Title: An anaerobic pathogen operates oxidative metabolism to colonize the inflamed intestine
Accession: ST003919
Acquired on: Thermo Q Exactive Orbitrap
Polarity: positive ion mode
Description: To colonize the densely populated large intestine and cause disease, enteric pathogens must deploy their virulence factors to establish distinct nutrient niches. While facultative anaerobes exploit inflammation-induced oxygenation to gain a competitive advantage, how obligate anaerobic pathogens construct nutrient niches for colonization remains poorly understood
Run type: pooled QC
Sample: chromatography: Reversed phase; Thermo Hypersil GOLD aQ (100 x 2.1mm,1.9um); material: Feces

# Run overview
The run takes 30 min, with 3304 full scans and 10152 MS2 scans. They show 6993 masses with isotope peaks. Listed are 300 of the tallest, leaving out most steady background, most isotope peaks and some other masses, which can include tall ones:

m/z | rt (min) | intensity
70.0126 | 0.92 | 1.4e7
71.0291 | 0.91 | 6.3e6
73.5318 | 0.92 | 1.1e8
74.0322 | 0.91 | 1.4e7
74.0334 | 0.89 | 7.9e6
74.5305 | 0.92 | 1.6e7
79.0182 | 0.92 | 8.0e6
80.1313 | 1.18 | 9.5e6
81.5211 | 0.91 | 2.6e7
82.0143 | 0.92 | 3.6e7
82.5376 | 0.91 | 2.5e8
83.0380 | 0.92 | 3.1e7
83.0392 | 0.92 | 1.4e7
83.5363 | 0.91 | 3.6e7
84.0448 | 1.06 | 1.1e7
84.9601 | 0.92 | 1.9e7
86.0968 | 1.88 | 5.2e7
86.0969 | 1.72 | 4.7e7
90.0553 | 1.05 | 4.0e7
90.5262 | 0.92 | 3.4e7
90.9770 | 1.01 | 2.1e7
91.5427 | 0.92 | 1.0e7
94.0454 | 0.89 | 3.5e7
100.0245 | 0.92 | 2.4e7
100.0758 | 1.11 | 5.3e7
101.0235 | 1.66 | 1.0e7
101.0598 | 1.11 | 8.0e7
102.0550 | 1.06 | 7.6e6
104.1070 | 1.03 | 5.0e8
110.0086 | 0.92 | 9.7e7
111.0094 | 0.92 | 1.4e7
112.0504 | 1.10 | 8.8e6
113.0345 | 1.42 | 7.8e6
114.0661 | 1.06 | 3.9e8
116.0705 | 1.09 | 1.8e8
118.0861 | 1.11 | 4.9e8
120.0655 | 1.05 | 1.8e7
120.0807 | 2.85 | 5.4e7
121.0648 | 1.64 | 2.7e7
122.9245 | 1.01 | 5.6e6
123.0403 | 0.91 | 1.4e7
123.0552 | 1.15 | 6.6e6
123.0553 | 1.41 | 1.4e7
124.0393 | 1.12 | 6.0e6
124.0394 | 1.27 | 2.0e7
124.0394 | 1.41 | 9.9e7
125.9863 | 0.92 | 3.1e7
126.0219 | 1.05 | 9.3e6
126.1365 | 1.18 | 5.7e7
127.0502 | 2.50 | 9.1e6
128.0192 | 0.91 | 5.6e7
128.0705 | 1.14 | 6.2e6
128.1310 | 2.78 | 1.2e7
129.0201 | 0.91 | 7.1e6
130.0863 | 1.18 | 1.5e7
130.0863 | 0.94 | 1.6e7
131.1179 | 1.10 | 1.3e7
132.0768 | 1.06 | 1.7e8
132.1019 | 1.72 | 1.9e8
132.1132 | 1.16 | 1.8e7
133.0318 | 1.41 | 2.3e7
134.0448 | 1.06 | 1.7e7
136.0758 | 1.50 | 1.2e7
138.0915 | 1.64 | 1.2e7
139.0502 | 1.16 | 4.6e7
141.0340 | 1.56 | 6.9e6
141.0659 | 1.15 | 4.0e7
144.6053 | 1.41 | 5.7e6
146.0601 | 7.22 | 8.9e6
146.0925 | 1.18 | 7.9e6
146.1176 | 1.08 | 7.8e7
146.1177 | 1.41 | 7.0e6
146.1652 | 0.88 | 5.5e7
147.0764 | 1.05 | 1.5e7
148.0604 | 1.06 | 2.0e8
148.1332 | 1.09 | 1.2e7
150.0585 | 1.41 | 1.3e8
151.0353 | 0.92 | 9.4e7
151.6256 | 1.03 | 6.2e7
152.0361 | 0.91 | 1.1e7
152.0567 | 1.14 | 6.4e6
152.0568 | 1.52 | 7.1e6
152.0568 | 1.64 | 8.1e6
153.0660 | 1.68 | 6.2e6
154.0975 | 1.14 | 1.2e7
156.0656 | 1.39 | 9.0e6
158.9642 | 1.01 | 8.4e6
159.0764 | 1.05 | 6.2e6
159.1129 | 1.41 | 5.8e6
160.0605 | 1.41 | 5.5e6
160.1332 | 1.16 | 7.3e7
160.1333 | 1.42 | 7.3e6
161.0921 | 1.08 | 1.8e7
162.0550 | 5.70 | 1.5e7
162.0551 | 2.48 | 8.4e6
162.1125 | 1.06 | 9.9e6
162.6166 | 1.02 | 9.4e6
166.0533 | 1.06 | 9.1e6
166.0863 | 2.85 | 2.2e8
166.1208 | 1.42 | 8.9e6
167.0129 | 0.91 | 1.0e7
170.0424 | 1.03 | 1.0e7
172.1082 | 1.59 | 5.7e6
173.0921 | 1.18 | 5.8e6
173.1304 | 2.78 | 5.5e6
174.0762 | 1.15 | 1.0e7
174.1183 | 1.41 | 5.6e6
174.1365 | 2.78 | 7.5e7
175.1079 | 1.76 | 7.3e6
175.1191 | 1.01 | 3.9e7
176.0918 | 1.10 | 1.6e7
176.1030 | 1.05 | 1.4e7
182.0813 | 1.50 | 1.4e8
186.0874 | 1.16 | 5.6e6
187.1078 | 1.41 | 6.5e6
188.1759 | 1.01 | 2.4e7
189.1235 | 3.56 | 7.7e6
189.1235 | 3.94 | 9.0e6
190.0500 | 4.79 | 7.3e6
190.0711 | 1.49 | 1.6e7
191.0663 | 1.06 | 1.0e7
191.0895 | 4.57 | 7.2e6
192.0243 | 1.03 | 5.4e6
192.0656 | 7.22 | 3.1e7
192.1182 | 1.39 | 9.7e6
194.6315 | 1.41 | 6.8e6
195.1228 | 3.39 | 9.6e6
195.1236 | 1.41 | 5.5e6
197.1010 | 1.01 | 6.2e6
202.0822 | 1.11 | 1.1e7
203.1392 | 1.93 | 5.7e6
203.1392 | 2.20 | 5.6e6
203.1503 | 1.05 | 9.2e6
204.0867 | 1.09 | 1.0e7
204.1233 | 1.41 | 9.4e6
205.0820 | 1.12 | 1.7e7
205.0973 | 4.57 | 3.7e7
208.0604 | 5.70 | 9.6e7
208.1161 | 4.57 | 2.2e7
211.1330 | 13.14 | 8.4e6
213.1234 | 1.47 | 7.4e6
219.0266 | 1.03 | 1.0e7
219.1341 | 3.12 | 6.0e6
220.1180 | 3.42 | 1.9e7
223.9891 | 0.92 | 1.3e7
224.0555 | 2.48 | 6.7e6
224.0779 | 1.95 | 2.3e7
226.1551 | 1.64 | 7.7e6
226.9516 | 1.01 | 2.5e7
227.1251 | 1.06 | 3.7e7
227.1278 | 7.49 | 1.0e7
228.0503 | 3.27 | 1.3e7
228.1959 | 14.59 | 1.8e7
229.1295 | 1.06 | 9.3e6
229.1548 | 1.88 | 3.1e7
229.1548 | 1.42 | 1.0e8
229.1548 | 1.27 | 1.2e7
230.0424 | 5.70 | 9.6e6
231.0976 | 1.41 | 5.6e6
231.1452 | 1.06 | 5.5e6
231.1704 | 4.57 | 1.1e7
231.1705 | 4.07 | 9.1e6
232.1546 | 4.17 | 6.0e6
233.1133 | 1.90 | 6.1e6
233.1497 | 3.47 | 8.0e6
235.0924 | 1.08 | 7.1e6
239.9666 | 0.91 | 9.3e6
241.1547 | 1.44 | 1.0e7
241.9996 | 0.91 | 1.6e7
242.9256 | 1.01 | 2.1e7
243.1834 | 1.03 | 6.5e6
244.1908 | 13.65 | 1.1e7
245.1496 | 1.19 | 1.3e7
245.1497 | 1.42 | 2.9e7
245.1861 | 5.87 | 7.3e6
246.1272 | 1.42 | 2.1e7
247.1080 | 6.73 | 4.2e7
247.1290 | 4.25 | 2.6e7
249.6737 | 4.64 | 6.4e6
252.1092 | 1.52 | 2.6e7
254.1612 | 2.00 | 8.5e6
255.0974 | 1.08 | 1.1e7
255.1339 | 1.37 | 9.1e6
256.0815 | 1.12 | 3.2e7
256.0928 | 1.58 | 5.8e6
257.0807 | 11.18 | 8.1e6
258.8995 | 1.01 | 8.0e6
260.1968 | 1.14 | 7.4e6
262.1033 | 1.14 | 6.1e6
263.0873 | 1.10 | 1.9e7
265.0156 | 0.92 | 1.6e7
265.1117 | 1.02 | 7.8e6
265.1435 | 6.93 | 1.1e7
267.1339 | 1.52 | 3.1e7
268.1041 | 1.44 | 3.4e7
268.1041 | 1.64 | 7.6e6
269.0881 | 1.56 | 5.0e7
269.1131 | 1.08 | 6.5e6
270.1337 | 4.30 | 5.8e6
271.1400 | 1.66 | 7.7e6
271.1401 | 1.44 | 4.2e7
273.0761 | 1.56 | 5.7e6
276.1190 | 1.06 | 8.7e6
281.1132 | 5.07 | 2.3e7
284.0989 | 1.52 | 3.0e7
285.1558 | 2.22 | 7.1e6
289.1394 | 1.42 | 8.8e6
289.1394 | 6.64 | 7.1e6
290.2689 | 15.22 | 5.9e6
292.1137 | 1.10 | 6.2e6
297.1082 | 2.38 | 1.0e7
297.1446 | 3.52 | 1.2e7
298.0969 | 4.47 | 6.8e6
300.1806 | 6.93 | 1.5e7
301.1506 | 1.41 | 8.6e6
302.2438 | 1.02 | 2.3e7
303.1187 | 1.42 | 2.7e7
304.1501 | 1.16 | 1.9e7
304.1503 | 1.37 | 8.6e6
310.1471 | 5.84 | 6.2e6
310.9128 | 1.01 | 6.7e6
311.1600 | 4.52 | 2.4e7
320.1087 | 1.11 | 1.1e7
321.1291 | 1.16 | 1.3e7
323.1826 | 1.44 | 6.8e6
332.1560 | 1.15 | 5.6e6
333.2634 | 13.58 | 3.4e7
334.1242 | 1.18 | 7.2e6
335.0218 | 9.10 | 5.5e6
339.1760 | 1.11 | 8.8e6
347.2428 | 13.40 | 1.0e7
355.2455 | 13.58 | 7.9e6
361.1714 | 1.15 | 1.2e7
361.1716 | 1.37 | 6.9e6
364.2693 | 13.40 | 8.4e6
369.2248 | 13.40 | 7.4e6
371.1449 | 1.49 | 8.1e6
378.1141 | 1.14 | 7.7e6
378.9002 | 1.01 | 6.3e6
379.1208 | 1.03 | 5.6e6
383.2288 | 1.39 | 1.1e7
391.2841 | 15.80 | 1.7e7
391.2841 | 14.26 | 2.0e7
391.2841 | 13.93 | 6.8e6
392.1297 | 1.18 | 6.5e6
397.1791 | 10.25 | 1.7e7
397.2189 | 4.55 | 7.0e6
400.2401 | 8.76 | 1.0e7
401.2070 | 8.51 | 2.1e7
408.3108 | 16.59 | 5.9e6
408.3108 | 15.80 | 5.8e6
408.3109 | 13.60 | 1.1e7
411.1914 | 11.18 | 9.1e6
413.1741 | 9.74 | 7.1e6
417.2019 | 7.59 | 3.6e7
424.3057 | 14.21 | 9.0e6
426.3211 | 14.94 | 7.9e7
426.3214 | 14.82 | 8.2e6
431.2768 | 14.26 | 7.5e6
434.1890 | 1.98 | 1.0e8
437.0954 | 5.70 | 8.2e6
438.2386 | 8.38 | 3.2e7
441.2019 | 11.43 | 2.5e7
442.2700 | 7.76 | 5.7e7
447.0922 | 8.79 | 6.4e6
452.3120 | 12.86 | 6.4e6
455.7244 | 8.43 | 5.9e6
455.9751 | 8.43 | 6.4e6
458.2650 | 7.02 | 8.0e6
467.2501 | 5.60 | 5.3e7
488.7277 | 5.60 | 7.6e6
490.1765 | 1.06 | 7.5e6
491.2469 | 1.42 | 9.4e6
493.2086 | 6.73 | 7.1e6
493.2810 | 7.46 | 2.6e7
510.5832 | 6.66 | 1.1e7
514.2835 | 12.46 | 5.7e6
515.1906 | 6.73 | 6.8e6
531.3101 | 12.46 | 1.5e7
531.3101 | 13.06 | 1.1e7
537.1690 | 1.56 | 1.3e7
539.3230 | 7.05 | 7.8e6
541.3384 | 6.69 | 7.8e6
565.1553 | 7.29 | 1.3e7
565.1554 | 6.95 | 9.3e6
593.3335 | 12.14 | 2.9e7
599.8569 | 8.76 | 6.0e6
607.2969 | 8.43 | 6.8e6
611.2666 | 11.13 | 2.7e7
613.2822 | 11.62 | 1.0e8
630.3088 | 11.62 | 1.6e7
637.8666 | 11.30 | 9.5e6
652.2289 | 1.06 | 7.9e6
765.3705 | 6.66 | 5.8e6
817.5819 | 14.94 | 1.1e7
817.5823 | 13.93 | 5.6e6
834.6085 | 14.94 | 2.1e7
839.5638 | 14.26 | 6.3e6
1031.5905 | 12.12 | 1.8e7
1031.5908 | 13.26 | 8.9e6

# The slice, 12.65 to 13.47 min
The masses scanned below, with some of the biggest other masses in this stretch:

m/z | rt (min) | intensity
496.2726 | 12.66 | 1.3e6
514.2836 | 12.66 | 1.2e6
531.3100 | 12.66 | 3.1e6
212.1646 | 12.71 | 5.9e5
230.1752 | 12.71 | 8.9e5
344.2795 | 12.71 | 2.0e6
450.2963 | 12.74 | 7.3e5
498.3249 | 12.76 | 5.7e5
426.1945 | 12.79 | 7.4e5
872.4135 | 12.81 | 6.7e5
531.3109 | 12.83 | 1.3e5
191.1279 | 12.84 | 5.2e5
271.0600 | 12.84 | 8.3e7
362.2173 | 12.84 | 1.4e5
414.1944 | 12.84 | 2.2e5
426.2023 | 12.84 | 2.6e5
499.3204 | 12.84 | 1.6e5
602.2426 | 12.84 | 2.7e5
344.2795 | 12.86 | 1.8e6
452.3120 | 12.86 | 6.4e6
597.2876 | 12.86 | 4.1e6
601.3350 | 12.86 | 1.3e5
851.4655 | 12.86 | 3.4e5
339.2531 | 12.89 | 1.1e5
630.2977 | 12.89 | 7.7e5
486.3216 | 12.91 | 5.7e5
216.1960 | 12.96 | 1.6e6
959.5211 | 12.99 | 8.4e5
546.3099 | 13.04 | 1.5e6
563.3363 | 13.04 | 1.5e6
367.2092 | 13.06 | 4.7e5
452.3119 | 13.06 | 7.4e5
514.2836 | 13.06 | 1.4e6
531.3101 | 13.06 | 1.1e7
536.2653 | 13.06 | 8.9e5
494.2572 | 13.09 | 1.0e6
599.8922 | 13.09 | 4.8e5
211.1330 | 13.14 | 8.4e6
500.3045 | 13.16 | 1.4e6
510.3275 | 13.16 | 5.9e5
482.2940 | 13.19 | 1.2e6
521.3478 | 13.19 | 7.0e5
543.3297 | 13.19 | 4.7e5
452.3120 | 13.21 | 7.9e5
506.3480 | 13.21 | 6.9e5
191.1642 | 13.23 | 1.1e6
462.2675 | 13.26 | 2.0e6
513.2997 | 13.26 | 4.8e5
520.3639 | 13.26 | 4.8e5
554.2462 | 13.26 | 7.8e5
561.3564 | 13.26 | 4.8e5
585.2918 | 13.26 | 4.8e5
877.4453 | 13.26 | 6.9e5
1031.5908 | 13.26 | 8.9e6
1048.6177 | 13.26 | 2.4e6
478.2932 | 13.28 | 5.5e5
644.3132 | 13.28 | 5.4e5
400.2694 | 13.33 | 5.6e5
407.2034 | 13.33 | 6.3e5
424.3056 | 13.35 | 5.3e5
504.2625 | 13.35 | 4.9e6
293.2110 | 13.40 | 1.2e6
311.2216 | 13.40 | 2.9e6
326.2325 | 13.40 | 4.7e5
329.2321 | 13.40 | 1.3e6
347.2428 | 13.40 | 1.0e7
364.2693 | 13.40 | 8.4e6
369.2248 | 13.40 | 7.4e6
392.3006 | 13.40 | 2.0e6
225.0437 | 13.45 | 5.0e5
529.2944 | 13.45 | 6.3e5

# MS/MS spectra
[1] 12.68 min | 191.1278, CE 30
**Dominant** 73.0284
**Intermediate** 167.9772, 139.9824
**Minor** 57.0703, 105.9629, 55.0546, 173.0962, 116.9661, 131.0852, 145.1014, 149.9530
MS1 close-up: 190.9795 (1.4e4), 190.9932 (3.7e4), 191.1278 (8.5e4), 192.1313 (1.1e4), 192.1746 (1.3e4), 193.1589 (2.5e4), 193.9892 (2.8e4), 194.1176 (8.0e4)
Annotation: The ion is C9H19O4+. This ion alone may not settle the call. Estimated probability 0.96.
Peak assignments:
- 55.0546 = C4H7+
- 57.0703 = C4H9+
- 73.0284 = C3H5O2+

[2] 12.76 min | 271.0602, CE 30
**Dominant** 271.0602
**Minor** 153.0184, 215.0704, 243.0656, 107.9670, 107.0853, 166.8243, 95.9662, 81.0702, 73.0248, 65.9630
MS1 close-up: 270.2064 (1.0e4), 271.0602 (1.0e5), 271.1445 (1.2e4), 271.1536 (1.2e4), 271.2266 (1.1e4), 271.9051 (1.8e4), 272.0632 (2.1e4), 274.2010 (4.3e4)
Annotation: The ion is C15H11O5+.

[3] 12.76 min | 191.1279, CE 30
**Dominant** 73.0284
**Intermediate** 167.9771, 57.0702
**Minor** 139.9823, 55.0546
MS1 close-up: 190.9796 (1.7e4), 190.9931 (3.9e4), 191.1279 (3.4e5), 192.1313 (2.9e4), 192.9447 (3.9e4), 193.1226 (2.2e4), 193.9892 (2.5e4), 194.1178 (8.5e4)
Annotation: Ion C9H19O4+, likely [M+H]+ of C9H18O4; structure open. Estimated probability 0.95.
Peak assignments:
- 57.0702 = C4H9+
- 73.0284 = C3H5O2+
Ranked candidates for C9H18O4 [M+H]+:
- 2-(2-butoxyethoxy)ethyl formate, CCCCOCCOCCOC=O 0.26
- something else 0.74

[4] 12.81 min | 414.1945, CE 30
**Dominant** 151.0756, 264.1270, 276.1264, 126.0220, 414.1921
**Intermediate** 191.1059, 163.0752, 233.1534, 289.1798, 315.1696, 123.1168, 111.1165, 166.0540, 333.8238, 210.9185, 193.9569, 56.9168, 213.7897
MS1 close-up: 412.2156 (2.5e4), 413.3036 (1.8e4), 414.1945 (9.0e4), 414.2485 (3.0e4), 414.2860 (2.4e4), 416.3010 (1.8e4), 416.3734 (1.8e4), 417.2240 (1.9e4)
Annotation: Ion C20H32NO6S+, likely [M+H]+ of C20H31NO6S; structure open. Estimated probability 0.94. Likely class: Benzopyrans.
Peak assignments:
- 111.1165 = C8H15+
- 123.1168 = C9H15+
- 126.0220 = C2H8NO3S+
- 151.0756 = C9H11O2+
- 163.0752 = C10H11O2+
- 166.0540 = C5H12NO3S+
- 191.1059 = C12H15O2+
- 233.1534 = C15H21O2+
- 264.1270 = C11H22NO4S+
- 276.1264 = C12H22NO4S+
- 289.1798 = C18H25O3+
- 414.1921 = precursor
Ranked candidates for C20H31NO6S [M+H]+:
- Cc1c(O)cc2c(c1C)OC(C)(CCCC(C)C(=O)NCCS(=O)(=O)O)CC2 (in silico) 0.21
- something else 0.79

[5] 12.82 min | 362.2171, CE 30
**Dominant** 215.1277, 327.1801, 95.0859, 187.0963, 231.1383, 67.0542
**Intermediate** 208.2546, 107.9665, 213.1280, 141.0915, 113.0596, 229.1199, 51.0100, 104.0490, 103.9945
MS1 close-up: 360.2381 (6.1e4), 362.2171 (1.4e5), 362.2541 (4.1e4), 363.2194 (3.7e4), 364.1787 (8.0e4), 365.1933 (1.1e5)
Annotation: Mass differences fit H2O + NH3 to 327.1801. Tentative formulas, best first: C17H32NO7+ 0.89. If C17H32NO7+: peaks explained: 327.1801 C17H27O6+, 231.1383 C15H19O2+, 215.1277 C11H19O4+, 213.1280 C15H17O+, 187.0963 C9H15O4+, 141.0915 C8H13O2+, 113.0596 C6H9O2+, 104.0490 C7H6N+, 95.0859 C7H11+, 67.0542 C5H7+. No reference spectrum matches.

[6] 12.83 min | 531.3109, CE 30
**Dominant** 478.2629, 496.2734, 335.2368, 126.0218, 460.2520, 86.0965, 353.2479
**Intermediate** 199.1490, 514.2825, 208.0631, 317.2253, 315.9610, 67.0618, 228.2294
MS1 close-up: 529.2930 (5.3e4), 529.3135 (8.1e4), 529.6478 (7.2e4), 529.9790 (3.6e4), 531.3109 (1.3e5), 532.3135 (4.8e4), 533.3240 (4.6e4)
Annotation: Ion C26H47N2O7S+, likely [M+NH4]+ of C26H43NO7S; structure open. Estimated probability 0.93. Likely class: Steroids and steroid derivatives.
Peak assignments:
- 86.0965 = C5H12N+
- 126.0218 = C2H8NO3S+
- 199.1490 = C15H19+
- 317.2253 = C16H33N2O2S+
- 460.2520 = C26H38NO4S+
- 478.2629 = C26H40NO5S+ (loss of 2 H2O + NH3)
- 496.2734 = C26H42NO6S+ (loss of H2O + NH3)
- 514.2825 = C26H44NO7S+ (loss of NH3)
Ranked candidates for C26H43NO7S [M+NH4]+:
- CC(CCC(=O)NCCS(=O)(=O)O)C1CCC2C3C(=O)C(O)C4CC(O)CCC4(C)C3CCC12C (in silico) 0.14
- 7-oxo-taurodeoxycholate, CC(CCC(=O)NCCS(=O)(=O)O)C1CCC2C3C(=O)CC4CC(O)CCC4(C)C3CC(O)C12C 0.14
- something else 0.72

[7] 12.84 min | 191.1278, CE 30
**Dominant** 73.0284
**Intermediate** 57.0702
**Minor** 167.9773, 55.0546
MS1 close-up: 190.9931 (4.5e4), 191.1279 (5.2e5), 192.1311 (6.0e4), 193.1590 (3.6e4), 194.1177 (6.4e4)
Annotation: Ion C9H19O4+, likely [M+H]+ of C9H18O4; structure open. Estimated probability 0.95. Likely class: Carboxylic acids and derivatives.
Peak assignments:
- 57.0702 = C4H9+
- 73.0284 = C3H5O2+
Ranked candidates for C9H18O4 [M+H]+:
- 2-(2-butoxyethoxy)ethyl formate, CCCCOCCOCCOC=O 0.26
- something else 0.74

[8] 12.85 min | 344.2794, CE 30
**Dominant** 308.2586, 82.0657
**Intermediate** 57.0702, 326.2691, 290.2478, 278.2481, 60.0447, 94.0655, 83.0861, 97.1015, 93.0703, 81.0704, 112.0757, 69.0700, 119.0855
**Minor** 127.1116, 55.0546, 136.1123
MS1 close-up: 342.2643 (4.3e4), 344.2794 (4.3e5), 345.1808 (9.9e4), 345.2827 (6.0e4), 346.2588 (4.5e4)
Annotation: The ion is C19H38NO4+. Estimated probability 1.00.
Peak assignments:
- 55.0546 = C4H7+
- 57.0702 = C4H9+
- 60.0447 = C2H6NO+
- 69.0700 = C5H9+
- 81.0704 = C6H9+
- 82.0657 = C5H8N+
- 83.0861 = C6H11+
- 93.0703 = C7H9+
- 94.0655 = C6H8N+
- 97.1015 = C7H13+
- 112.0757 = C6H10NO+
- 119.0855 = C9H11+
- 127.1116 = C8H15O+
- 136.1123 = C9H14N+
- 278.2481 = C18H32NO+
- 290.2478 = C19H32NO+ (loss of 3 H2O)
- 308.2586 = C19H34NO2+ (loss of 2 H2O)
- 326.2691 = C19H36NO3+ (loss of H2O)

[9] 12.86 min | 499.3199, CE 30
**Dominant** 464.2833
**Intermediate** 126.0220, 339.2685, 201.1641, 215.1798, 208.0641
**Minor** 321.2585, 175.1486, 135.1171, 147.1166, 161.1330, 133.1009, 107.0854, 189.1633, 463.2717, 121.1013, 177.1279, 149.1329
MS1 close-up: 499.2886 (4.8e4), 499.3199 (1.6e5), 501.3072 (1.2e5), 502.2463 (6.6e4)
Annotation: Best ion formula, uncertain: C26H47N2O5S+. Estimated probability 0.65.
Peak assignments:
- 126.0220 = C2H8NO3S+
- 201.1641 = C15H21+
- 208.0641 = C7H14NO4S+
- 215.1798 = C16H23+
- 339.2685 = C24H35O+
- 464.2833 = C26H42NO4S+ (loss of H2O + NH3)
Ranked candidates:
- CC(CCC(=O)NCCS(=O)(=O)O)C1CCC2C3CC=C4CC(O)CCC4(C)C3CCC12C as [M+NH4]+ 0.09
- CC(CCC(=O)NCCS(=O)(=O)O)C1CCC2C3C(O)CC4CC=CCC4(C)C3CCC12C as [M+NH4]+ (in silico) 0.03
- CC(CCC(=O)NCCS(=O)(=O)O)C1CCC2C3C(O)CC4CC(N)CCC4(C)C3CCC12C as [M+H]+ 0.03
- something else 0.85

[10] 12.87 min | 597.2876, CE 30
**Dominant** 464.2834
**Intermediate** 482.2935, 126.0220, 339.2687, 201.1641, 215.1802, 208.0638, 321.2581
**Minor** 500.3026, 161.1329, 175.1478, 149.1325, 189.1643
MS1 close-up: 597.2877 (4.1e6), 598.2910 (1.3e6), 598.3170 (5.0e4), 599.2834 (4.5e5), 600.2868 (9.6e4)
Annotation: The ion is C26H49N2O9S2+.

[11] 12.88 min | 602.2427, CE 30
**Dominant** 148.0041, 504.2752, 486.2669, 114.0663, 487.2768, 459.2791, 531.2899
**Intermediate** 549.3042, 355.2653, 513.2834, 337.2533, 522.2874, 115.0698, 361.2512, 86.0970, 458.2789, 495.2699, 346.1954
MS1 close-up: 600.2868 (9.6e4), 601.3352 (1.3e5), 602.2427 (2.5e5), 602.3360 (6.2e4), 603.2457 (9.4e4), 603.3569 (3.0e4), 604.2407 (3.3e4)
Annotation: Likely taurodeoxycholic acid 3-sulfate, CC(CCC(=O)NCCS(=O)(=O)O)C1CCC2C3CCC4CC(OS(=O)(=O)O)CCC4(C)C3CC(O)C12C or a close isomer (C26H45NO9S2, [M+Na]+). Estimated probability 0.79. Likely class: Steroids and steroid derivatives.
Peak assignments:
- 86.0970 = C5H12N+
- 148.0041 = C2H7NNaO3S+
- 355.2653 = C19H40NaO2S+
- 459.2791 = C24H43O6S+
- 486.2669 = C22H41NNaO9+
- 504.2752 = C26H43NNaO5S+ (loss of H2O4S)
- 522.2874 = C26H45NNaO6S+ (loss of SO3)

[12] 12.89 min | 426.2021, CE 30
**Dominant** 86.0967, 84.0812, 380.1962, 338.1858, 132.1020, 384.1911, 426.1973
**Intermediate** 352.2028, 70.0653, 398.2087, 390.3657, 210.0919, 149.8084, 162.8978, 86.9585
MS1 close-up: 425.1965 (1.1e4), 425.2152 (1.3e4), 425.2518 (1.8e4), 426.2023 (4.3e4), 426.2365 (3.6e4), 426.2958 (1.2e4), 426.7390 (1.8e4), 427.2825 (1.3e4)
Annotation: The ion is C23H28N3O5+. Estimated probability 0.97.
Peak assignments:
- 70.0653 = C4H8N+
- 84.0812 = C5H10N+
- 86.0967 = C5H12N+
- 132.1020 = C6H14NO2+
- 210.0919 = C14H12NO+
- 338.1858 = C20H24N3O2+ (loss of C3H4O3)
- 352.2028 = C21H26N3O2+ (loss of C2H2O3)
- 380.1962 = C22H26N3O3+ (loss of CH2O2)
- 384.1911 = C21H26N3O4+ (loss of C2H2O)
- 398.2087 = C22H28N3O4+ (loss of CO)

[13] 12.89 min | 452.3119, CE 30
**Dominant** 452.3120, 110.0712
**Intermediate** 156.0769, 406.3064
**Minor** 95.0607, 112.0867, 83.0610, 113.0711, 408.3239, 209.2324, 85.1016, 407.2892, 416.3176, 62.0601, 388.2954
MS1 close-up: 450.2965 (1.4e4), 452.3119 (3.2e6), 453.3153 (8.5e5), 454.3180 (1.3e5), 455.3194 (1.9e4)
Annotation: Ion C24H42N3O5+, likely [M+H]+ of C24H41N3O5; structure open. Estimated probability 0.91. Likely class: Carboxylic acids and derivatives.
Peak assignments:
- 83.0610 = C4H7N2+
- 95.0607 = C5H7N2+
- 110.0712 = C5H8N3+
- 112.0867 = C5H10N3+
- 156.0769 = C6H10N3O2+
- 406.3064 = C23H40N3O3+ (loss of CH2O2)
- 452.3120 = precursor
Ranked candidates for C24H41N3O5 [M+H]+:
- O=C(O)CCCCCCCCCCCCCCCCC(=O)NC(Cc1cnc[nH]1)C(=O)O (in silico) 0.09
- O=C(CCCCCCCC1OC1CCCCCCCCO)NC(Cc1cnc[nH]1)C(=O)O (in silico) 0.05
- something else 0.86

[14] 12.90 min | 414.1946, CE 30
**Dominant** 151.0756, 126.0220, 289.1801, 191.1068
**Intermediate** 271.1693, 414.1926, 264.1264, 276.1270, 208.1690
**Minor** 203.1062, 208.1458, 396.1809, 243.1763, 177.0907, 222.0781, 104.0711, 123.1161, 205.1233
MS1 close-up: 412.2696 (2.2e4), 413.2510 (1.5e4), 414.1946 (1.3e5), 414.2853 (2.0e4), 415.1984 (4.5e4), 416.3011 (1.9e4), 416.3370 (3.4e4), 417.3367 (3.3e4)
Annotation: Ion C20H32NO6S+, likely [M+H]+ of C20H31NO6S; structure open. Estimated probability 0.97. Likely class: Benzopyrans.
Peak assignments:
- 126.0220 = C2H8NO3S+
- 151.0756 = C9H11O2+
- 191.1068 = C12H15O2+
- 203.1062 = C13H15O2+
- 208.1690 = C13H22NO+
- 264.1264 = C11H22NO4S+
- 271.1693 = C18H23O2+
- 276.1270 = C12H22NO4S+
- 289.1801 = C18H25O3+
- 414.1926 = precursor
Ranked candidates for C20H31NO6S [M+H]+:
- Cc1c(O)cc2c(c1C)OC(C)(CCCC(C)C(=O)NCCS(=O)(=O)O)CC2 (in silico) 0.21
- something else 0.79

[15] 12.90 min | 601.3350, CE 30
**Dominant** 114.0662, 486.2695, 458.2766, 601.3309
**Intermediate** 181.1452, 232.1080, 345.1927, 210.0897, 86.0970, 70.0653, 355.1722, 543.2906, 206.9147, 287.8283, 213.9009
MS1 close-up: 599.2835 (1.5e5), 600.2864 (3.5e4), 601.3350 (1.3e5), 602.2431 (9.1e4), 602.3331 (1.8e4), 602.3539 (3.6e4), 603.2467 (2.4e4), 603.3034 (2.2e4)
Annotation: Small ions: 114.0662 C4H8N3O+, 86.0970 C5H12N+, 70.0653 C4H8N+. No formula scored well. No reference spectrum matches.

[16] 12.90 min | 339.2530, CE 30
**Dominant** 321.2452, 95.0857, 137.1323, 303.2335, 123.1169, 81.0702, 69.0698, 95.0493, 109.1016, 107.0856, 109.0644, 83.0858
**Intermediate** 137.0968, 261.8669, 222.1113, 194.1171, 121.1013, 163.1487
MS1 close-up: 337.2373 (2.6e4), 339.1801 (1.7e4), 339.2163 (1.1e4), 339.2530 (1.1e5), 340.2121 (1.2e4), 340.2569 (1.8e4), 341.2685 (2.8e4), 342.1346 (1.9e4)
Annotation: Small ions: 163.1487 C12H19+, 137.1323 C10H17+, 123.1169 C9H15+, 121.1013 C9H13+, 109.1016 C8H13+, 109.0644 C7H9O+, 107.0856 C8H11+, 95.0857 C7H11+, 95.0493 C6H7O+, 83.0858 C6H11+, 81.0702 C6H9+, 69.0698 C5H9+. No formula scored well. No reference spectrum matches.

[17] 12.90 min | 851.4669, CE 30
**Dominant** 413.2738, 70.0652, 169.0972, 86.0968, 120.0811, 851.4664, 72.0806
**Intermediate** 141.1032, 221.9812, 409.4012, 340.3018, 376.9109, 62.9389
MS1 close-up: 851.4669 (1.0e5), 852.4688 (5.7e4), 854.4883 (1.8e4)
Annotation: The ion is C43H63N8O10+. Estimated probability 0.90.
Peak assignments:
- 70.0652 = C4H8N+
- 72.0806 = C4H10N+
- 86.0968 = C5H12N+
- 120.0811 = C8H10N+
- 141.1032 = C7H13N2O+
- 169.0972 = C8H13N2O2+
- 409.4012 = C23H49N6+
- 851.4664 = precursor

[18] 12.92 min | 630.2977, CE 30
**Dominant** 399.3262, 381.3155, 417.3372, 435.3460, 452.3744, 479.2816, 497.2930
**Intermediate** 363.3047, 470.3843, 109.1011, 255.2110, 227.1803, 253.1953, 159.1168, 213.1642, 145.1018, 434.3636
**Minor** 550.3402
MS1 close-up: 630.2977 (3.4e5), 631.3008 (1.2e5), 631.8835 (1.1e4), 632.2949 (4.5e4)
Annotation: Small ions: 159.1168 C12H15+, 145.1018 C11H13+, 109.1011 C8H13+. No formula scored well. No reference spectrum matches.

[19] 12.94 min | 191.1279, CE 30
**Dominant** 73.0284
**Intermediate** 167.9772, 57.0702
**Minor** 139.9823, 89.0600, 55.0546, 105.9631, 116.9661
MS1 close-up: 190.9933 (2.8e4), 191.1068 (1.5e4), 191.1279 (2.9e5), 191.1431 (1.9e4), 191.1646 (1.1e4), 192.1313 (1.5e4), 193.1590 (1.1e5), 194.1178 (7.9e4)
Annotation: Ion C9H19O4+, likely [M+H]+ of C9H18O4; structure open. Estimated probability 0.93.
Peak assignments:
- 57.0702 = C4H9+
- 73.0284 = C3H5O2+
Ranked candidates for C9H18O4 [M+H]+:
- 2-(2-butoxyethoxy)ethyl formate, CCCCOCCOCCOC=O 0.26
- something else 0.74

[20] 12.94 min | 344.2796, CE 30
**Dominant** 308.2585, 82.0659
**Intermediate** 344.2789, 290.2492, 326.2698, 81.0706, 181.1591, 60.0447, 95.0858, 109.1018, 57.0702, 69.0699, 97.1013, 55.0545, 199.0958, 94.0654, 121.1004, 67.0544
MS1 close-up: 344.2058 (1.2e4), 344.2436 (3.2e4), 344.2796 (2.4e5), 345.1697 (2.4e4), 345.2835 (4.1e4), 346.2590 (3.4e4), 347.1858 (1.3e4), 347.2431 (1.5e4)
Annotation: The ion is C19H38NO4+. Estimated probability 0.99.
Peak assignments:
- 55.0545 = C4H7+
- 57.0702 = C4H9+
- 60.0447 = C2H6NO+
- 67.0544 = C5H7+
- 69.0699 = C5H9+
- 81.0706 = C6H9+
- 82.0659 = C5H8N+
- 94.0654 = C6H8N+
- 95.0858 = C7H11+
- 97.1013 = C7H13+
- 109.1018 = C8H13+
- 121.1004 = C9H13+
- 181.1591 = C12H21O+
- 308.2585 = C19H34NO2+ (loss of 2 H2O)
- 326.2698 = C19H36NO3+ (loss of H2O)
- 344.2789 = precursor

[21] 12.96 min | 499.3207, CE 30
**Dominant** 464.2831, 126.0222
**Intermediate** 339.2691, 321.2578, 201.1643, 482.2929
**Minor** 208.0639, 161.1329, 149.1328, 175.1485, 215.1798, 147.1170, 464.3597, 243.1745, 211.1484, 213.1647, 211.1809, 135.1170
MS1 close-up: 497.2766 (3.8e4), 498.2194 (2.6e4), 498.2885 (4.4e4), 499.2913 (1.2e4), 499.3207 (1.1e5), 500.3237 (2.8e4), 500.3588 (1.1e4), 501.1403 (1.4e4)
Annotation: Best ion formula, uncertain: C26H47N2O5S+. Estimated probability 0.65. Likely class: Steroids and steroid derivatives.
Peak assignments:
- 126.0222 = C2H8NO3S+
- 149.1328 = C11H17+
- 161.1329 = C12H17+
- 201.1643 = C15H21+
- 208.0639 = C7H14NO4S+
- 339.2691 = C24H35O+
- 464.2831 = C26H42NO4S+ (loss of H2O + NH3)
- 482.2929 = C26H44NO5S+ (loss of NH3)
Ranked candidates:
- CC(CCC(=O)NCCS(=O)(=O)O)C1CCC2C3CC=C4CC(O)CCC4(C)C3CCC12C as [M+NH4]+ 0.09
- CC(CCC(=O)NCCS(=O)(=O)O)C1CCC2C3C(O)CC4CC=CCC4(C)C3CCC12C as [M+NH4]+ (in silico) 0.03
- CC(CCC(=O)NCCS(=O)(=O)O)C1CCC2C3C(O)CC4CC(N)CCC4(C)C3CCC12C as [M+H]+ 0.03
- something else 0.85

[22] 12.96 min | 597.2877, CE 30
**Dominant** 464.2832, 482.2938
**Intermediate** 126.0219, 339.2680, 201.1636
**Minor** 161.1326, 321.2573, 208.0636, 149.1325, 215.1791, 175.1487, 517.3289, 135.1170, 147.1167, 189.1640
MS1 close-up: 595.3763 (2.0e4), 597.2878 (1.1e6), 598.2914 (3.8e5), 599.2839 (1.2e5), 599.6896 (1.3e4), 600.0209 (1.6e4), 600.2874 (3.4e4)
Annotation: Elutes with scan 11, and the two masses fit one molecule, C26H45NO9S2, as [M+Na]+ there and [M+NH4]+ here. So this ion is probably C26H49N2O9S2+.

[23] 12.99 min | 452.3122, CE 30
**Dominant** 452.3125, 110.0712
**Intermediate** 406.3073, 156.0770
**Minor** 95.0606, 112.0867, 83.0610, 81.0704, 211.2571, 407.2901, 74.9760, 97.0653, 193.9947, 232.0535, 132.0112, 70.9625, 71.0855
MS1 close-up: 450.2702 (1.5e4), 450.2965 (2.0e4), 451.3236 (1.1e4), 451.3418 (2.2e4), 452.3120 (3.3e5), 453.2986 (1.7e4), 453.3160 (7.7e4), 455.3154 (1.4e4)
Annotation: Ion C24H42N3O5+, likely [M+H]+ of C24H41N3O5; structure open. Estimated probability 0.90.
Peak assignments:
- 81.0704 = C6H9+
- 83.0610 = C4H7N2+
- 95.0606 = C5H7N2+
- 110.0712 = C5H8N3+
- 112.0867 = C5H10N3+
- 156.0770 = C6H10N3O2+
- 406.3073 = C23H40N3O3+ (loss of CH2O2)
- 407.2901 = C23H39N2O4+ (loss of CH3NO)
- 452.3125 = precursor
Ranked candidates for C24H41N3O5 [M+H]+:
- O=C(O)CCCCCCCCCCCCCCCCC(=O)NC(Cc1cnc[nH]1)C(=O)O (in silico) 0.09
- O=C(CCCCCCCC1OC1CCCCCCCCO)NC(Cc1cnc[nH]1)C(=O)O (in silico) 0.05
- something else 0.86

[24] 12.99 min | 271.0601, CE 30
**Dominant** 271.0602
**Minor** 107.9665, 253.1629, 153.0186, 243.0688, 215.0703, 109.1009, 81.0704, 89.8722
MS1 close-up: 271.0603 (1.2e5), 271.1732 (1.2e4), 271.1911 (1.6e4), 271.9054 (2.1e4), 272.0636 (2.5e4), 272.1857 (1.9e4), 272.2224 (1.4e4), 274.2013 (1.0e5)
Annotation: The ion is C15H11O5+.

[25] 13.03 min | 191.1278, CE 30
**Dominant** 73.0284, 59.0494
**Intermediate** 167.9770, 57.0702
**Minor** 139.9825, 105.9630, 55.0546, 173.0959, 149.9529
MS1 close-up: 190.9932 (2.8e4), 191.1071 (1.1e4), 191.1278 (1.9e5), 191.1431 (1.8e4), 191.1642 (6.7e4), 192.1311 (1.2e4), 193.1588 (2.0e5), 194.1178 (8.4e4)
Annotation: Ion C9H19O4+, likely [M+H]+ of C9H18O4; structure open. Estimated probability 0.90.
Peak assignments:
- 57.0702 = C4H9+
- 59.0494 = C3H7O+
- 73.0284 = C3H5O2+
Ranked candidates for C9H18O4 [M+H]+:
- 2-(2-butoxyethoxy)ethyl formate, CCCCOCCOCCOC=O 0.25
- something else 0.75

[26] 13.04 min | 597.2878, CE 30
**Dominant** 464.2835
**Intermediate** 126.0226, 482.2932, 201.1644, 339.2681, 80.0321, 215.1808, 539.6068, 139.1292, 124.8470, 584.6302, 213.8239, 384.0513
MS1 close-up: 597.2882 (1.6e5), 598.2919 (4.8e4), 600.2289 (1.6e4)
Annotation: Appears at about the same time as scan 11, and together they fit one molecule, C26H45NO9S2, as [M+Na]+ there and [M+NH4]+ here. The ion is then C26H49N2O9S2+.

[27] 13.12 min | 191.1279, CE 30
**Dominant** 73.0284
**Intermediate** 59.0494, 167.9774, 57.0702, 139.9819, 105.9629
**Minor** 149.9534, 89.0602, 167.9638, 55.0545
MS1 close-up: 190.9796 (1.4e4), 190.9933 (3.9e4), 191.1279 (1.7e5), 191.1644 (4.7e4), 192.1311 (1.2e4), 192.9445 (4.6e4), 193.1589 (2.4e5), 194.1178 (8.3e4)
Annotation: Ion C9H19O4+, likely [M+H]+ of C9H18O4; structure open. Estimated probability 0.91.
Peak assignments:
- 57.0702 = C4H9+
- 59.0494 = C3H7O+
- 73.0284 = C3H5O2+
Ranked candidates for C9H18O4 [M+H]+:
- 2-(2-butoxyethoxy)ethyl formate, CCCCOCCOCCOC=O 0.26
- something else 0.74

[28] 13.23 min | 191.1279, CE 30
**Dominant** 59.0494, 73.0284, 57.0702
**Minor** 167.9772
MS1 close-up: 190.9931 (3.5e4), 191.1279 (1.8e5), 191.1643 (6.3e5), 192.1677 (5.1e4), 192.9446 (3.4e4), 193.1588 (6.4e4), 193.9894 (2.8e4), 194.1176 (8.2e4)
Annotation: Ion C9H19O4+, likely [M+H]+ of C9H18O4; structure open. Estimated probability 0.72. The spectrum may be mixed.
Peak assignments:
- 57.0702 = C4H9+
- 59.0494 = C3H7O+
- 73.0284 = C3H5O2+
Ranked candidates for C9H18O4 [M+H]+:
- 2-(2-butoxyethoxy)ethyl formate, CCCCOCCOCCOC=O 0.13
- something else 0.87

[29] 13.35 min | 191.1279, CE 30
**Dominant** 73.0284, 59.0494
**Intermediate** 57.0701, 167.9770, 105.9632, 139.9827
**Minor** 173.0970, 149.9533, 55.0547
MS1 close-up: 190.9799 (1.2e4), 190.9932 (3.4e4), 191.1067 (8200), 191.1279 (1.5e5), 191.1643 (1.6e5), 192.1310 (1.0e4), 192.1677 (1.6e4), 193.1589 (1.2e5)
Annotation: Ion C9H19O4+, likely [M+H]+ of C9H18O4; structure open. Estimated probability 0.74. The spectrum may be mixed.
Peak assignments:
- 57.0701 = C4H9+
- 59.0494 = C3H7O+
- 73.0284 = C3H5O2+
Ranked candidates for C9H18O4 [M+H]+:
- 2-(2-butoxyethoxy)ethyl formate, CCCCOCCOCCOC=O 0.13
- something else 0.87

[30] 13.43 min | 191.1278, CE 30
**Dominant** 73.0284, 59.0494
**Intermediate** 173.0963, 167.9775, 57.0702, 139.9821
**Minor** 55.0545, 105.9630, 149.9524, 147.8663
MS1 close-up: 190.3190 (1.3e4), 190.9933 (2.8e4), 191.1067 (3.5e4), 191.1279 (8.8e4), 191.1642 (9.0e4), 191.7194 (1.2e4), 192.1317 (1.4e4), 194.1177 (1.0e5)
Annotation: Ion C9H19O4+, likely [M+H]+ of C9H18O4; structure open. Estimated probability 0.74. The spectrum may be mixed.
Peak assignments:
- 55.0545 = C4H7+
- 57.0702 = C4H9+
- 59.0494 = C3H7O+
- 73.0284 = C3H5O2+
Ranked candidates for C9H18O4 [M+H]+:
- 2-(2-butoxyethoxy)ethyl formate, CCCCOCCOCCOC=O 0.13
- something else 0.87

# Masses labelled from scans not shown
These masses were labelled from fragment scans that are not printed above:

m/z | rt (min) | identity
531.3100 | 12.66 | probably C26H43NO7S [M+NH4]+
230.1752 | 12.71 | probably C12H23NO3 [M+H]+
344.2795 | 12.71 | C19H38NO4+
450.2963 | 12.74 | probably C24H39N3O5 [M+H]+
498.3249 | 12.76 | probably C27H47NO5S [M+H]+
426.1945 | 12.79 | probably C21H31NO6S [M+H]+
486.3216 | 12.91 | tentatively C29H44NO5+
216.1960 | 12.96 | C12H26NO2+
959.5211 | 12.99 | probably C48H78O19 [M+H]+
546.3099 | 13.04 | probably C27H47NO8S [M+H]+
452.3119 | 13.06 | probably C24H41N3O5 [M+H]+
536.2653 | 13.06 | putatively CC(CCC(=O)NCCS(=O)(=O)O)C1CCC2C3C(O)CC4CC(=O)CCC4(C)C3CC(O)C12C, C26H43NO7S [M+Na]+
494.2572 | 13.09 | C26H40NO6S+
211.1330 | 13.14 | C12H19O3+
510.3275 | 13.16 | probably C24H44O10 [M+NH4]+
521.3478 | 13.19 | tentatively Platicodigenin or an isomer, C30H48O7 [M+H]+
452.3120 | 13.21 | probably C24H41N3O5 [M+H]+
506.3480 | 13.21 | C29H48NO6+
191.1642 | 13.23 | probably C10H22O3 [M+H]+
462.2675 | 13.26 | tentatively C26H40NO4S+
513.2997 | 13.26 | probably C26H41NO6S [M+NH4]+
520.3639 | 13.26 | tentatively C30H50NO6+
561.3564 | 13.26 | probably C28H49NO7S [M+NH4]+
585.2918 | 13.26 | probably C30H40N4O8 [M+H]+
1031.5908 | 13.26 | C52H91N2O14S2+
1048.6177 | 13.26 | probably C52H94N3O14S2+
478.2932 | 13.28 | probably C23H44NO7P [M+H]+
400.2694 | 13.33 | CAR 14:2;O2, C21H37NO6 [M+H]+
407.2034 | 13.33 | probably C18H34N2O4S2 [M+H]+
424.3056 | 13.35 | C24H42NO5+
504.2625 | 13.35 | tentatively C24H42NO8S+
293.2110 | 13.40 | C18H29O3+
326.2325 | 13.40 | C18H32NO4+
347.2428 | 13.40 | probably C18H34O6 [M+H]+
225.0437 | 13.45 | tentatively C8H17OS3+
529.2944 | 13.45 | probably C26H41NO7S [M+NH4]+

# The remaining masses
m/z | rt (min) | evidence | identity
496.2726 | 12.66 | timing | probably [M+H-H2O]+ of the molecule that gives 531.3100 (C26H43NO7S)
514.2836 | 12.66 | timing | probably [M+H]+ of the molecule that gives 531.3100 (C26H43NO7S)
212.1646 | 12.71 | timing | probably [M+H-H2O]+ of the molecule that gives 230.1752 (C12H23NO3)
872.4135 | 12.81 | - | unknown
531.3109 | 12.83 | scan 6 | probably C26H43NO7S [M+NH4]+
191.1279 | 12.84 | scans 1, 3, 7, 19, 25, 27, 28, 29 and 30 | probably C9H18O4 [M+H]+
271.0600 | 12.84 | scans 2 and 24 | probably C15H11O5+
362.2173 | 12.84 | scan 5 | unknown
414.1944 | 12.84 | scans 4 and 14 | probably C20H31NO6S [M+H]+
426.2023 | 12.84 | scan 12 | C23H28N3O5+
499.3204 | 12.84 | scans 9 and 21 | tentatively C26H47N2O5S+
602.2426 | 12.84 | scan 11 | likely taurodeoxycholic acid 3-sulfate or an isomer, C26H45NO9S2 [M+Na]+
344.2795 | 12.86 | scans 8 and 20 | C19H38NO4+
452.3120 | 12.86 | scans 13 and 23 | probably C24H41N3O5 [M+H]+
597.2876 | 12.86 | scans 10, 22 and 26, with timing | probably [M+NH4]+ of the molecule that gives 602.2426 (likely taurodeoxycholic acid 3-sulfate or an isomer)
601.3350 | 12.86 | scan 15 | unknown
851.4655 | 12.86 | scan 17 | C43H63N8O10+
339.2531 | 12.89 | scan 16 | unknown
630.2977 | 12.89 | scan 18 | unknown
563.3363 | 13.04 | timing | probably [M+NH4]+ of the molecule that gives 546.3099 (C27H47NO8S)
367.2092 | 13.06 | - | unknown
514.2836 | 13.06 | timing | probably [M+H]+ of the molecule that gives 536.2653 (C26H43NO7S)
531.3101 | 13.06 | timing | probably [M+NH4]+ of the molecule that gives 536.2653 (C26H43NO7S)
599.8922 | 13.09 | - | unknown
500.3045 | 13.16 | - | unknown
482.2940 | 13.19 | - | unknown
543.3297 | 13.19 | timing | probably [M+Na]+ of the molecule that gives 521.3478 (tentatively Platicodigenin or an isomer)
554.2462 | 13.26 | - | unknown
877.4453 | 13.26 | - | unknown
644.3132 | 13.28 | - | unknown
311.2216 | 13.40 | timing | probably [M+H-2H2O]+ of the molecule that gives 347.2428 (C18H34O6)
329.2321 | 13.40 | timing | probably [M+H-H2O]+ of the molecule that gives 347.2428 (C18H34O6)
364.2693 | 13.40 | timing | probably [M+NH4]+ of the molecule that gives 347.2428 (C18H34O6)
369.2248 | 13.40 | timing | probably [M+Na]+ of the molecule that gives 347.2428 (C18H34O6)
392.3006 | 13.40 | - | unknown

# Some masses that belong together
- At 12.66 min, 3 masses probably come from one molecule, C26H43NO7S: 531.3100 [M+NH4]+, 514.2836 [M+H]+ and 496.2726 [M+H-H2O]+.
- At 12.71 min, 2 masses probably come from one molecule, C12H23NO3: 230.1752 [M+H]+ and 212.1646 [M+H-H2O]+.
- At 12.84 min, 2 masses probably come from one molecule, likely taurodeoxycholic acid 3-sulfate or an isomer (C26H45NO9S2): 602.2426 [M+Na]+ and 597.2876 [M+NH4]+.
- At 13.04 min, 2 masses probably come from one molecule, C27H47NO8S: 546.3099 [M+H]+ and 563.3363 [M+NH4]+.
- At 13.06 min, 3 masses probably come from one molecule, putatively CC(CCC(=O)NCCS(=O)(=O)O)C1CCC2C3C(O)CC4CC(=O)CCC4(C)C3CC(O)C12C (C26H43NO7S): 536.2653 [M+Na]+, 514.2836 [M+H]+ and 531.3101 [M+NH4]+.
- At 13.19 min, 2 masses probably come from one molecule, tentatively Platicodigenin or an isomer (C30H48O7): 521.3478 [M+H]+ and 543.3297 [M+Na]+.
- At 13.40 min, 5 masses probably come from one molecule, C18H34O6: 347.2428 [M+H]+, 369.2248 [M+Na]+, 364.2693 [M+NH4]+, 329.2321 [M+H-H2O]+ and 311.2216 [M+H-2H2O]+.